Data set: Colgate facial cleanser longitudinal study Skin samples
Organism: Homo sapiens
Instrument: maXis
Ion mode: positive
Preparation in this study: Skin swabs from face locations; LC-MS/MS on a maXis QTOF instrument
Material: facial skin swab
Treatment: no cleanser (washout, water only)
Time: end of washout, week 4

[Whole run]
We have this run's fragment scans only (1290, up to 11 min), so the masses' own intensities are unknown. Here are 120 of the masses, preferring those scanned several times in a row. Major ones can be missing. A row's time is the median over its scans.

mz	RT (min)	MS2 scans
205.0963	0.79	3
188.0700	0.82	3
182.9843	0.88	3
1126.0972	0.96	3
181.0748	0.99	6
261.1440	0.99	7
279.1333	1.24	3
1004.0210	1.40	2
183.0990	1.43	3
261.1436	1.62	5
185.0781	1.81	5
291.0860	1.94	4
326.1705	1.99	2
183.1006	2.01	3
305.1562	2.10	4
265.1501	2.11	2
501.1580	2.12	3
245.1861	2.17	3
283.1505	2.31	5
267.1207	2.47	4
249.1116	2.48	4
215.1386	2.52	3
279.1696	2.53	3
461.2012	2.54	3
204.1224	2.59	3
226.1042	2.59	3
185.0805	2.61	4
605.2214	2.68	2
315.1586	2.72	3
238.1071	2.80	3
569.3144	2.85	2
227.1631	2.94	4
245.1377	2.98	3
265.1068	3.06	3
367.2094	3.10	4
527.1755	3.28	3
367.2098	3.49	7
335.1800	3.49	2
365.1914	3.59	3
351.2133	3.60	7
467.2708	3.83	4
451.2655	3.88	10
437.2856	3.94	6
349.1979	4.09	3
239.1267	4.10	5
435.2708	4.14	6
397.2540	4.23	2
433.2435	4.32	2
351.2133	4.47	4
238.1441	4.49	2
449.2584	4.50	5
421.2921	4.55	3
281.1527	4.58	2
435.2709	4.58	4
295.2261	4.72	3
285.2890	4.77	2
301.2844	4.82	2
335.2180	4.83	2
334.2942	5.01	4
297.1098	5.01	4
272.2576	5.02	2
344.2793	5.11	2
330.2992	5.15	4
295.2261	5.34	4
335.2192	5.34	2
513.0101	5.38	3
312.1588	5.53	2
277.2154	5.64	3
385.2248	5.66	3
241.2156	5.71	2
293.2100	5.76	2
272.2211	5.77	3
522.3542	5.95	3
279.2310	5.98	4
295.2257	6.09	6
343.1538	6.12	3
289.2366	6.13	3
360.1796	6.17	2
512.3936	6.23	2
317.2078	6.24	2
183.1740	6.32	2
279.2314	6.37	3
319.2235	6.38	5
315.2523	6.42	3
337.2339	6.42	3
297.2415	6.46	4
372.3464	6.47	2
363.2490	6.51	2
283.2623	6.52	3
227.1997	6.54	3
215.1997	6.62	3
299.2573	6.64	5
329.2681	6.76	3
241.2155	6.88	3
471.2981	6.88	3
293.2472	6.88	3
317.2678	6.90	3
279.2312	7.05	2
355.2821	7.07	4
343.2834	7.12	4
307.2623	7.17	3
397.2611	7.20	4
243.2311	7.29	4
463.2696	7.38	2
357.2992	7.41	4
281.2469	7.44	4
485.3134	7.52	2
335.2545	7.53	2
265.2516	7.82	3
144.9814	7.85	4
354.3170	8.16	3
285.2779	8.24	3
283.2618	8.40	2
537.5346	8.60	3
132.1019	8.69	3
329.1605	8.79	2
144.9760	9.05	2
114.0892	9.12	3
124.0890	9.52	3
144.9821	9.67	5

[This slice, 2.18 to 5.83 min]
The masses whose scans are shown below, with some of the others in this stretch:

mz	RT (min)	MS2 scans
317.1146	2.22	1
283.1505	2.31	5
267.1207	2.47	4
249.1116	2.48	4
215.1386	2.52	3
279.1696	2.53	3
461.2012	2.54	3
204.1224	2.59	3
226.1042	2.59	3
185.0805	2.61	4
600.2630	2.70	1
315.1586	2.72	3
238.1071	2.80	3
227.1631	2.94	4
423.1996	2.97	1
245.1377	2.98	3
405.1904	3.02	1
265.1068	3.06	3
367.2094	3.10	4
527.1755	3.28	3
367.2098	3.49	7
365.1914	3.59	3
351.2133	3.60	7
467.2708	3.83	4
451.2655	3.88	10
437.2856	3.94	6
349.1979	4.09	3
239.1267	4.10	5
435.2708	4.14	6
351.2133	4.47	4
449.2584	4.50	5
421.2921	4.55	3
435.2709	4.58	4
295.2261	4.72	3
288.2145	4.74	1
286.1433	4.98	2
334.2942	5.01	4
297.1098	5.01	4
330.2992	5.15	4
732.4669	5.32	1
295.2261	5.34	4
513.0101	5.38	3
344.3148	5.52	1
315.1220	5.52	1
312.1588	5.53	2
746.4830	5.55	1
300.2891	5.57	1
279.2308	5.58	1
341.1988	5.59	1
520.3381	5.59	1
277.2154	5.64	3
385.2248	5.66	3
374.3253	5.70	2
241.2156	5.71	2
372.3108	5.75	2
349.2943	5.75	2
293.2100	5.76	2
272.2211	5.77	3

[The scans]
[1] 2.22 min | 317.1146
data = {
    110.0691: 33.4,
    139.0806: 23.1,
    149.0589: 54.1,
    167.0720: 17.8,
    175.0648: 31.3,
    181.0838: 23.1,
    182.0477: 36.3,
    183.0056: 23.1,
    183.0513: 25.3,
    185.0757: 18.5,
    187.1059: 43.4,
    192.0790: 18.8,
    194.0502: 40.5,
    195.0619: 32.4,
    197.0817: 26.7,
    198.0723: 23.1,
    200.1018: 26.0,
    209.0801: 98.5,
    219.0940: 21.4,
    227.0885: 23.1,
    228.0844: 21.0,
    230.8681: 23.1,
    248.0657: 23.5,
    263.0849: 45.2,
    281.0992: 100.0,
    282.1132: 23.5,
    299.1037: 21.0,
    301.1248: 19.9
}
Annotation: Precursor loses H2O to 299.1037, 3 H2O to 263.0849. No confident formula. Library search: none.

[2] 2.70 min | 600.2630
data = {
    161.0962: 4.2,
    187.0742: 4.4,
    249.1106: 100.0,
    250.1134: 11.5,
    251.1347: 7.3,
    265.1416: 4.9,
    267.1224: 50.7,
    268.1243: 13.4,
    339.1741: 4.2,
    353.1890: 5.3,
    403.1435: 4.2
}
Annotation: [M+NH4]+ of C28H38O13. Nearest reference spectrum Lyoniresinol 9'-glucoside, COc1cc(C2c3c(cc(OC)c(O)c3OC)CC(CO)C2COC2OC(CO)C(O)C(O)C2O)cc(OC)c1O; the fit is partial, so an isomer is as likely. Could also be COc1cc(C2c3c(cc(OC)c(O)c3OC)CC(COC3OC(CO)C(O)C(O)C3O)C2CO)cc(OC)c1O.
Peaks: 267.1224 C14H19O5+ | 249.1106 C14H17O4+ | 187.0742 C12H11O2+ | 161.0962 C11H13O+

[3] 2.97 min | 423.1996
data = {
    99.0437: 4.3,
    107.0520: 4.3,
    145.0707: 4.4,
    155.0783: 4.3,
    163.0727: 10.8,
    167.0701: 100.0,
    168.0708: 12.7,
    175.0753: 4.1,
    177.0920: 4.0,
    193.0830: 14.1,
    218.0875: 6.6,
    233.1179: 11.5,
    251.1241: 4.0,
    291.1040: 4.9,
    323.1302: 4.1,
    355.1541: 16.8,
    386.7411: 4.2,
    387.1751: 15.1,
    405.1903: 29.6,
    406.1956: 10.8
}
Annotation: Tentatively 5,5'-Dimethoxysecoisolariciresinol, COc1cc(CC(CO)C(CO)Cc2cc(OC)c(O)c(OC)c2)cc(OC)c1O (C22H30O8, [M+H]+). Likely class: Dibenzylbutane lignans.
Peaks: 405.1903 C22H29O7+ loss of H2O | 355.1541 C21H23O5+ | 233.1179 C14H17O3+ | 177.0920 C11H13O2+ | 175.0753 C11H11O2+ | 167.0701 C9H11O3+ | 99.0437 C5H7O2+
Possible structures for C22H30O8 [M+H]+ (probability): 5,5'-Dimethoxysecoisolariciresinol, COc1cc(CC(CO)C(CO)Cc2cc(OC)c(O)c(OC)c2)cc(OC)c1O (0.55) | other (0.45)

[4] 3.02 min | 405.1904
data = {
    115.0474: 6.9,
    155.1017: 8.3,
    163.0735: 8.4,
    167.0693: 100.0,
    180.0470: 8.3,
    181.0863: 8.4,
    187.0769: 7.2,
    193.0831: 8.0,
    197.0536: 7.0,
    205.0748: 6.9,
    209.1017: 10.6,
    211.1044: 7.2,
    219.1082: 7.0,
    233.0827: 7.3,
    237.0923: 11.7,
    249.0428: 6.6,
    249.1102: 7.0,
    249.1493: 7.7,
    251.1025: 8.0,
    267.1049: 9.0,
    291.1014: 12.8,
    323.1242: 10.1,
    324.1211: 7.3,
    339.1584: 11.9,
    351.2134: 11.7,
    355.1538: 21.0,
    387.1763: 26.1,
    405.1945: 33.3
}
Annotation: Comes out with scan 3, and the two masses fit one molecule, C22H30O8, as [M+H]+ there and [M+H-H2O]+ here. So this ion is probably C22H29O7+.
Peaks: 405.1945 C22H29O7+ (precursor) | 355.1538 C21H23O5+ | 339.1584 C21H23O4+ | 291.1014 C19H15O3+ | 249.1493 C15H21O3+ | 249.1102 C14H17O4+ | 209.1017 C8H17O6+ | 181.0863 C10H13O3+ | 167.0693 C9H11O3+
Possible structures (probability): COc1cc(CC2COCC2Cc2cc(OC)c(O)c(OC)c2)cc(OC)c1O as [M+H]+ (in silico) (0.13) | Fragransin B2, COc1cc(C2OC(c3cc(OC)c(O)c(OC)c3)C(C)C2C)cc(OC)c1O as [M+H]+ (0.04) | 5,5'-Dimethoxysecoisolariciresinol, COc1cc(CC(CO)C(CO)Cc2cc(OC)c(O)c(OC)c2)cc(OC)c1O as [M+H-H2O]+ (0.03) | other (0.80)

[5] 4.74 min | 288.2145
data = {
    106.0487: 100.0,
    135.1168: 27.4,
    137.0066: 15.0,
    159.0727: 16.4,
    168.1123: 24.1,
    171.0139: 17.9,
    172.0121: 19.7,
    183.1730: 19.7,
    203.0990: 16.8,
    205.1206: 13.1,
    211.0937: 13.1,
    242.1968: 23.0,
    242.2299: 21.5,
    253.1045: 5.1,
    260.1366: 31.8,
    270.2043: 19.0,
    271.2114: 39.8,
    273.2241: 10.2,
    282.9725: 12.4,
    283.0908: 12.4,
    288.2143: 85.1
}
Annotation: Tentative composition C15H30NO4+. This scan alone may not settle the call.

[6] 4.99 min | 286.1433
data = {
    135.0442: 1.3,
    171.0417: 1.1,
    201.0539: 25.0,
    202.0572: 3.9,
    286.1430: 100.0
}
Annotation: [M+H]+, C17H19NO3, O=C(C=CC=Cc1ccc2c(c1)OCO2)N1CCCCC1, Piperine [level 2].
Peaks: 286.1430 C17H20NO3+ (precursor) | 201.0539 C12H9O3+ (piece *C(=O)C=CC=Cc1ccc2c(c1)OCO2) | 135.0442 C8H7O2+

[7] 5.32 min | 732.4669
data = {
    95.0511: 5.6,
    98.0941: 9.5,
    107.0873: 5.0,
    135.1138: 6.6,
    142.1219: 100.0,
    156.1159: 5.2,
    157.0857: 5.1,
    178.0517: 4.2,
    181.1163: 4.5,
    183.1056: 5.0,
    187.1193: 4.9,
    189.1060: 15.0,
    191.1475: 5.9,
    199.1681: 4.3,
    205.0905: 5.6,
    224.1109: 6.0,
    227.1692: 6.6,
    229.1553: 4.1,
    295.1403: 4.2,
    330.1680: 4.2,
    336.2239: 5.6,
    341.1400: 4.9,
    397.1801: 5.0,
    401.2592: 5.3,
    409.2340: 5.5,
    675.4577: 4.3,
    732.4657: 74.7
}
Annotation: Spinosyn A, CCC1CCCC(OC2CCC(N(C)C)C(C)O2)C(C)C(=O)C2=CC3C(C=CC4CC(OC5OC(C)C(OC)C(OC)C5OC)CC43)C2CC(=O)O1 or a close isomer (C41H65NO10, [M+H]+).
Peaks: 732.4657 C41H66NO10+ (precursor) | 409.2340 C26H33O4+ | 397.1801 C27H25O3+ | 330.1680 C19H24NO4+ | 224.1109 C8H18NO6+ | 199.1681 C12H23O2+ | 157.0857 C8H13O3+ | 142.1219 C8H16NO+
Possible structures for C41H65NO10 [M+H]+ (probability): Spinosyn A, CCC1CCCC(OC2CCC(N(C)C)C(C)O2)C(C)C(=O)C2=CC3C(C=CC4CC(OC5OC(C)C(OC)C(OC)C5OC)CC43)C2CC(=O)O1 (0.34) | Spinosyn L, CCC1CCCC(OC2CCC(N(C)C)C(C)O2)C(C)C(=O)C2=CC3C(C=C(C)C4CC(OC5OC(C)C(OC)C(O)C5OC)CC43)C2CC(=O)O1 (0.27) | CCC1CCCC(OC2CCC(N(C)C)C(C)O2)C(C)C(=O)C2=CC3C(C=CC4CC(OC5OC(C)C(OC)C(OC)C5CO)CC43)C2CC(=O)O1 (0.20) | CCC1CCCC(OC2CCC(N(C)C)C(C)O2)C(C)C(=O)C2=CC3C(C=C(C)C4CC(OC5OC(C)C(OC)C(OC)C5O)CC43)C2CC(=O)O1 (0.06) | other (0.13)

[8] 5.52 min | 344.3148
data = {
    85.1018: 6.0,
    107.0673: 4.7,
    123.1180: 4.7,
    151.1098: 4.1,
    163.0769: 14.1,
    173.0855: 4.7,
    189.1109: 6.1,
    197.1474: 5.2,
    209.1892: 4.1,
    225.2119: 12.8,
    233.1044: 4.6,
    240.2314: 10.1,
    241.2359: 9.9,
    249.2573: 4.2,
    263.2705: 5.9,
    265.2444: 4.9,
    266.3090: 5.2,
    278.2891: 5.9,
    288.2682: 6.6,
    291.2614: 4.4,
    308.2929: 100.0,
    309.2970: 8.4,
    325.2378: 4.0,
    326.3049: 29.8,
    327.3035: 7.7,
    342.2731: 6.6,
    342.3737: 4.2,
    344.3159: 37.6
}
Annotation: C20H42NO3+; most likely C20H41NO3 as [M+H]+. No structure assigned.
Peaks: 344.3159 C20H42NO3+ (precursor) | 326.3049 C20H40NO2+ loss of H2O | 308.2929 C20H38NO+ loss of 2 H2O | 249.2573 C18H33+ | 240.2314 C15H30NO+ | 85.1018 C6H13+

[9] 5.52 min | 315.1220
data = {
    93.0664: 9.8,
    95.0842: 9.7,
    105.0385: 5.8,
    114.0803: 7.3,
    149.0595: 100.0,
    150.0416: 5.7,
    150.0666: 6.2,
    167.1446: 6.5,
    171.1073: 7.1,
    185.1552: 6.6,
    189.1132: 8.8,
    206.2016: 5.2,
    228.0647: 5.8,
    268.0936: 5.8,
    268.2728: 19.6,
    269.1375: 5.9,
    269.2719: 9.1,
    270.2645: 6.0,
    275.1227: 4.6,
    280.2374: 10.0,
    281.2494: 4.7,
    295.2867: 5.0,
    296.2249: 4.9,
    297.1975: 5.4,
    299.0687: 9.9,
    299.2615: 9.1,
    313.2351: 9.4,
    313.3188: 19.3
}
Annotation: C18H19O5+; most likely C18H18O5 as [M+H]+. No structure assigned.
Peaks: 149.0595 C9H9O2+ | 95.0842 C7H11+

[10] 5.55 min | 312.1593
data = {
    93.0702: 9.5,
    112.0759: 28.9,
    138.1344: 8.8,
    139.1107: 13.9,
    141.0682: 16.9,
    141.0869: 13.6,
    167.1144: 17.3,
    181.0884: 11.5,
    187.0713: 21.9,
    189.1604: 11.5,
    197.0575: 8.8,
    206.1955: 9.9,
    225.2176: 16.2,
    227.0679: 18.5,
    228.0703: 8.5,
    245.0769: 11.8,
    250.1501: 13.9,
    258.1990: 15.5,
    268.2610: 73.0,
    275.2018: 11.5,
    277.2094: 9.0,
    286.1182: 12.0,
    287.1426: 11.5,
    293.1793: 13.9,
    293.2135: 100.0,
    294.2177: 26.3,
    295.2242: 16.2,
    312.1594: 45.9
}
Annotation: Tentative composition C19H22NO3+. This scan alone may not settle the call. Some main peaks are unassigned, so the spectrum may be mixed.

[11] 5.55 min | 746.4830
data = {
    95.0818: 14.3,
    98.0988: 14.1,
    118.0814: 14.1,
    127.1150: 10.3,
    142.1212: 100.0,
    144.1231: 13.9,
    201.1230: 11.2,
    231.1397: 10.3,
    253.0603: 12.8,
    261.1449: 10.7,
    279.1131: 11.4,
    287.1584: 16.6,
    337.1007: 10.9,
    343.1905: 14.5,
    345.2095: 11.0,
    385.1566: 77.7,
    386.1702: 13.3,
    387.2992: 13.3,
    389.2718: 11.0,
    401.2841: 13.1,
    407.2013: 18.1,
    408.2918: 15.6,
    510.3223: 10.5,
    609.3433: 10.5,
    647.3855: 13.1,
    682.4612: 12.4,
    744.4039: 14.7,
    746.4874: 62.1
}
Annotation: Tentative composition C42H68NO10+.
Peaks: 746.4874 C42H68NO10+ (precursor) | 682.4612 C41H64NO7+ loss of CH2O2 + H2O | 407.2013 C29H27O2+ | 401.2841 C29H37O+ | 385.1566 C29H21O+ | 343.1905 C21H27O4+ | 142.1212 C8H16NO+

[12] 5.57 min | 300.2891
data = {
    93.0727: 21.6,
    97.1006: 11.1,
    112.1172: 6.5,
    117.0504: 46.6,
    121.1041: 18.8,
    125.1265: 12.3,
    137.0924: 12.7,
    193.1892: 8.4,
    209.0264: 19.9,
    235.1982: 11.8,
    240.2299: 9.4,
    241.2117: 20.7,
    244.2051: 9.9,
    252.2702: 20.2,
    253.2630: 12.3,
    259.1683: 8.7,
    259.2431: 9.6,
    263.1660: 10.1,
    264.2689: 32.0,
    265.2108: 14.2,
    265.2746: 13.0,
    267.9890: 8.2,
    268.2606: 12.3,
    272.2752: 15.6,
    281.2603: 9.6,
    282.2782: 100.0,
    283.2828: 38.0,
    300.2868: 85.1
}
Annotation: C18H38NO2+; most likely C18H37NO2 as [M+H]+. No structure assigned.

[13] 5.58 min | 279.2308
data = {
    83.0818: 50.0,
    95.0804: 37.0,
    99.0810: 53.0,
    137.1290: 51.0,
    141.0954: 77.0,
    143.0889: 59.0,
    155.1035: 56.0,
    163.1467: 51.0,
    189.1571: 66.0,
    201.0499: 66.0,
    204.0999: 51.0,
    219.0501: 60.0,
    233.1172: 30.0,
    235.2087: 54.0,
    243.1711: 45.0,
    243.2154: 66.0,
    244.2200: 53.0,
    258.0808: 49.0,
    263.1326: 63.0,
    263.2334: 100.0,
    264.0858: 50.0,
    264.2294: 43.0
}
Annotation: Tentative composition C18H31O2+. Some main peaks are unassigned, so the spectrum may be mixed.

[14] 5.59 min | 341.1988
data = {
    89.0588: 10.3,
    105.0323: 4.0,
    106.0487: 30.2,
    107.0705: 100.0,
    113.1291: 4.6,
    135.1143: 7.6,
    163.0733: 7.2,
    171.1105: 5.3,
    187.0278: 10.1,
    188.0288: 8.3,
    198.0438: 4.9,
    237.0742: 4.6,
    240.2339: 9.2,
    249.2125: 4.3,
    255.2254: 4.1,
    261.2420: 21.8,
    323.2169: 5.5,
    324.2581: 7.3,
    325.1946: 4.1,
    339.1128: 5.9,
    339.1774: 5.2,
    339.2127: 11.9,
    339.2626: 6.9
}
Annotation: [M+H]+ of C15H32O6S; a weak lead is 2-(2-undecoxyethoxy)ethyl hydrogen sulfate, CCCCCCCCCCCOCCOCCOS(=O)(=O)O or something close to it. This scan alone may not settle the call.
Peaks: 261.2420 C15H33O3+ loss of SO3 | 187.0278 C4H11O6S+ | 107.0705 C4H11O3+ | 105.0323 C7H5O+ | 89.0588 C4H9O2+

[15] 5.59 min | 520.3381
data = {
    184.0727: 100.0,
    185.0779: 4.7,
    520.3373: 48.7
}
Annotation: Probably LPC 18:2, C26H50NO7P, as [M+H]+.
Peaks: 520.3373 C26H51NO7P+ (precursor) | 184.0727 C5H15NO4P+

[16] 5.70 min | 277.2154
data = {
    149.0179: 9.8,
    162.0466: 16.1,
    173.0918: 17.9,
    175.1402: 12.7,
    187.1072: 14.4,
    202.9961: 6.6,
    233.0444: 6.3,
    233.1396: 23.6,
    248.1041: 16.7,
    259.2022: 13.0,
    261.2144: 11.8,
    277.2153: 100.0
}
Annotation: Tentative composition C18H29O2+. This scan alone may not settle the call.

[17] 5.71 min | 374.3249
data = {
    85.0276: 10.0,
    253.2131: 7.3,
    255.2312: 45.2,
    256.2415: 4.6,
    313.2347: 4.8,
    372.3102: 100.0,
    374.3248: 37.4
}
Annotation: Tentative composition C21H44NO4+. This scan alone may not settle the call.

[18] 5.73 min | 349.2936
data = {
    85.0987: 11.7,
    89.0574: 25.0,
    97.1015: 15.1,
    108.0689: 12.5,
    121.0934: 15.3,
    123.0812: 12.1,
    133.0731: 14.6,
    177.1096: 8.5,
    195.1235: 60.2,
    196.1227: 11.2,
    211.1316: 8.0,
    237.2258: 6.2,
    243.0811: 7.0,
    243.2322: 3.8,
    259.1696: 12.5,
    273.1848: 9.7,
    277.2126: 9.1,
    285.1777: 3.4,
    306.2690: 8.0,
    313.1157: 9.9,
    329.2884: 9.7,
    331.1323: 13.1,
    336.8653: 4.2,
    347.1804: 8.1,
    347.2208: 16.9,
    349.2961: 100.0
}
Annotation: Composition C19H41O5+; not identified further. This scan alone may not settle the call.

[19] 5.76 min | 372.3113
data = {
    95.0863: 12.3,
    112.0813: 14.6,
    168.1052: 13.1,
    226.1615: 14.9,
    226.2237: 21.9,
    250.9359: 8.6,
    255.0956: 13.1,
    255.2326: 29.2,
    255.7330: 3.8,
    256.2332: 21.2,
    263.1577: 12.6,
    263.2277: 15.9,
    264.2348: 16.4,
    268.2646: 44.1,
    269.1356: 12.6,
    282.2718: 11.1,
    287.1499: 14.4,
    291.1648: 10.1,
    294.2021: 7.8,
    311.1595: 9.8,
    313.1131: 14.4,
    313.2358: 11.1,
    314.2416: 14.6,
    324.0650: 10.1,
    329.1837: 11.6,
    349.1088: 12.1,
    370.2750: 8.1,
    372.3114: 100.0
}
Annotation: Tentative composition C21H42NO4+.

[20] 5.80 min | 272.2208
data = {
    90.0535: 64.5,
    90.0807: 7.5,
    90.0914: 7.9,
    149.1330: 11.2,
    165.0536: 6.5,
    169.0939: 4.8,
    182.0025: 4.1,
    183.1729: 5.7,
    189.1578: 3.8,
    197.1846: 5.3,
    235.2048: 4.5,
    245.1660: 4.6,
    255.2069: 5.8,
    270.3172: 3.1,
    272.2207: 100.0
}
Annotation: C15H30NO3+; most likely C15H29NO3 as [M+H]+. No structure assigned. Likely class: Carboxylic acids and derivatives.
Peaks: 272.2207 C15H30NO3+ (precursor) | 183.1729 C12H23O+ loss of C3H7NO2 | 149.1330 C11H17+ | 90.0914 C4H12NO+ | 90.0535 C3H8NO2+
Possible structures for C15H29NO3 [M+H]+ (probability): 2-(dodecanoylamino)propanoic acid, CCCCCCCCCCCC(=O)NC(C)C(=O)O (0.14) | N-Dodecanoyl-N-methylglycine, CCCCCCCCCCCC(=O)N(C)CC(=O)O (0.05) | other (0.81)

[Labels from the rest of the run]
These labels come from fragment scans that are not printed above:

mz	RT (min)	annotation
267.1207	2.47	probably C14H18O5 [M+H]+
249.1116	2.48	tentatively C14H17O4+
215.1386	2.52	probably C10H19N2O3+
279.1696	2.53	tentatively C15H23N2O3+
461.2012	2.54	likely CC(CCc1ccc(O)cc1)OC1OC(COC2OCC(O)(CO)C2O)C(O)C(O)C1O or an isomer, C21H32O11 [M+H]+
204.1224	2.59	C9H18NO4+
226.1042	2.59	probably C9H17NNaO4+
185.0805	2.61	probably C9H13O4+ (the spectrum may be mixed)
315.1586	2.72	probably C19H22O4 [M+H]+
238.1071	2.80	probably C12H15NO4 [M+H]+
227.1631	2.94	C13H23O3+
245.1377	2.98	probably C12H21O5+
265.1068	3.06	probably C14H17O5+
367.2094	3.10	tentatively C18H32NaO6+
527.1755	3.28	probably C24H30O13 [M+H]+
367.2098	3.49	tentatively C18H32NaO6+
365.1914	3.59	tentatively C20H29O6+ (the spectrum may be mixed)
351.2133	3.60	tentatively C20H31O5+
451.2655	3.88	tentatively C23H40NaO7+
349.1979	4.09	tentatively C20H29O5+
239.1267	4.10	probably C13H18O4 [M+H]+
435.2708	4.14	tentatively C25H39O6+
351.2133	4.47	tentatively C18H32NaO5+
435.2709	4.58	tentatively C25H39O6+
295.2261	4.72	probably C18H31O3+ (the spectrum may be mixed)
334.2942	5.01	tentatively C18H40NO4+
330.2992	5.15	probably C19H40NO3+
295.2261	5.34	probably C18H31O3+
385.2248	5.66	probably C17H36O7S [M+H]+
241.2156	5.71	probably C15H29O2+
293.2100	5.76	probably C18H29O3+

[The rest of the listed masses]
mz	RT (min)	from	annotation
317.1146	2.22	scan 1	unknown
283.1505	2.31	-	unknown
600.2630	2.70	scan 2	tentatively Lyoniresinol 9'-glucoside or an isomer, C28H38O13 [M+NH4]+
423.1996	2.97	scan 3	tentatively 5,5'-Dimethoxysecoisolariciresinol, C22H30O8 [M+H]+
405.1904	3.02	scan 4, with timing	probably [M+H-H2O]+ of the molecule that gives 423.1996 (tentatively 5,5'-Dimethoxysecoisolariciresinol)
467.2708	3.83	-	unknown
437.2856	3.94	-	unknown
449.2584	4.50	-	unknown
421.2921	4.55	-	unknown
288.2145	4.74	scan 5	tentatively C15H30NO4+
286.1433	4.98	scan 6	putatively Piperine, C17H19NO3 [M+H]+
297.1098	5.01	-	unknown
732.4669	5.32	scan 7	Spinosyn A or an isomer, C41H65NO10 [M+H]+
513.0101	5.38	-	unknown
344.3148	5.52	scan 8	probably C20H41NO3 [M+H]+
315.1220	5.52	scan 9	probably C18H18O5 [M+H]+
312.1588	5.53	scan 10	tentatively C19H22NO3+ (the spectrum may be mixed)
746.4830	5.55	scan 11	tentatively C42H68NO10+
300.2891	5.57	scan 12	probably C18H37NO2 [M+H]+
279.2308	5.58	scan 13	tentatively C18H31O2+ (the spectrum may be mixed)
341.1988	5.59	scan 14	tentatively 2-(2-undecoxyethoxy)ethyl hydrogen sulfate or an isomer, C15H32O6S [M+H]+, usually a lab contaminant
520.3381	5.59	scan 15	likely LPC 18:2, C26H50NO7P [M+H]+
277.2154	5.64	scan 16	tentatively C18H29O2+
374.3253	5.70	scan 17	tentatively C21H44NO4+
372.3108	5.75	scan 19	tentatively C21H42NO4+
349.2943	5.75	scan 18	probably C19H41O5+
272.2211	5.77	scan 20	probably C15H29NO3 [M+H]+

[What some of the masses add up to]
- At 2.97 min, 2 masses probably come from one molecule, tentatively 5,5'-Dimethoxysecoisolariciresinol (C22H30O8): 423.1996 [M+H]+ and 405.1904 [M+H-H2O]+.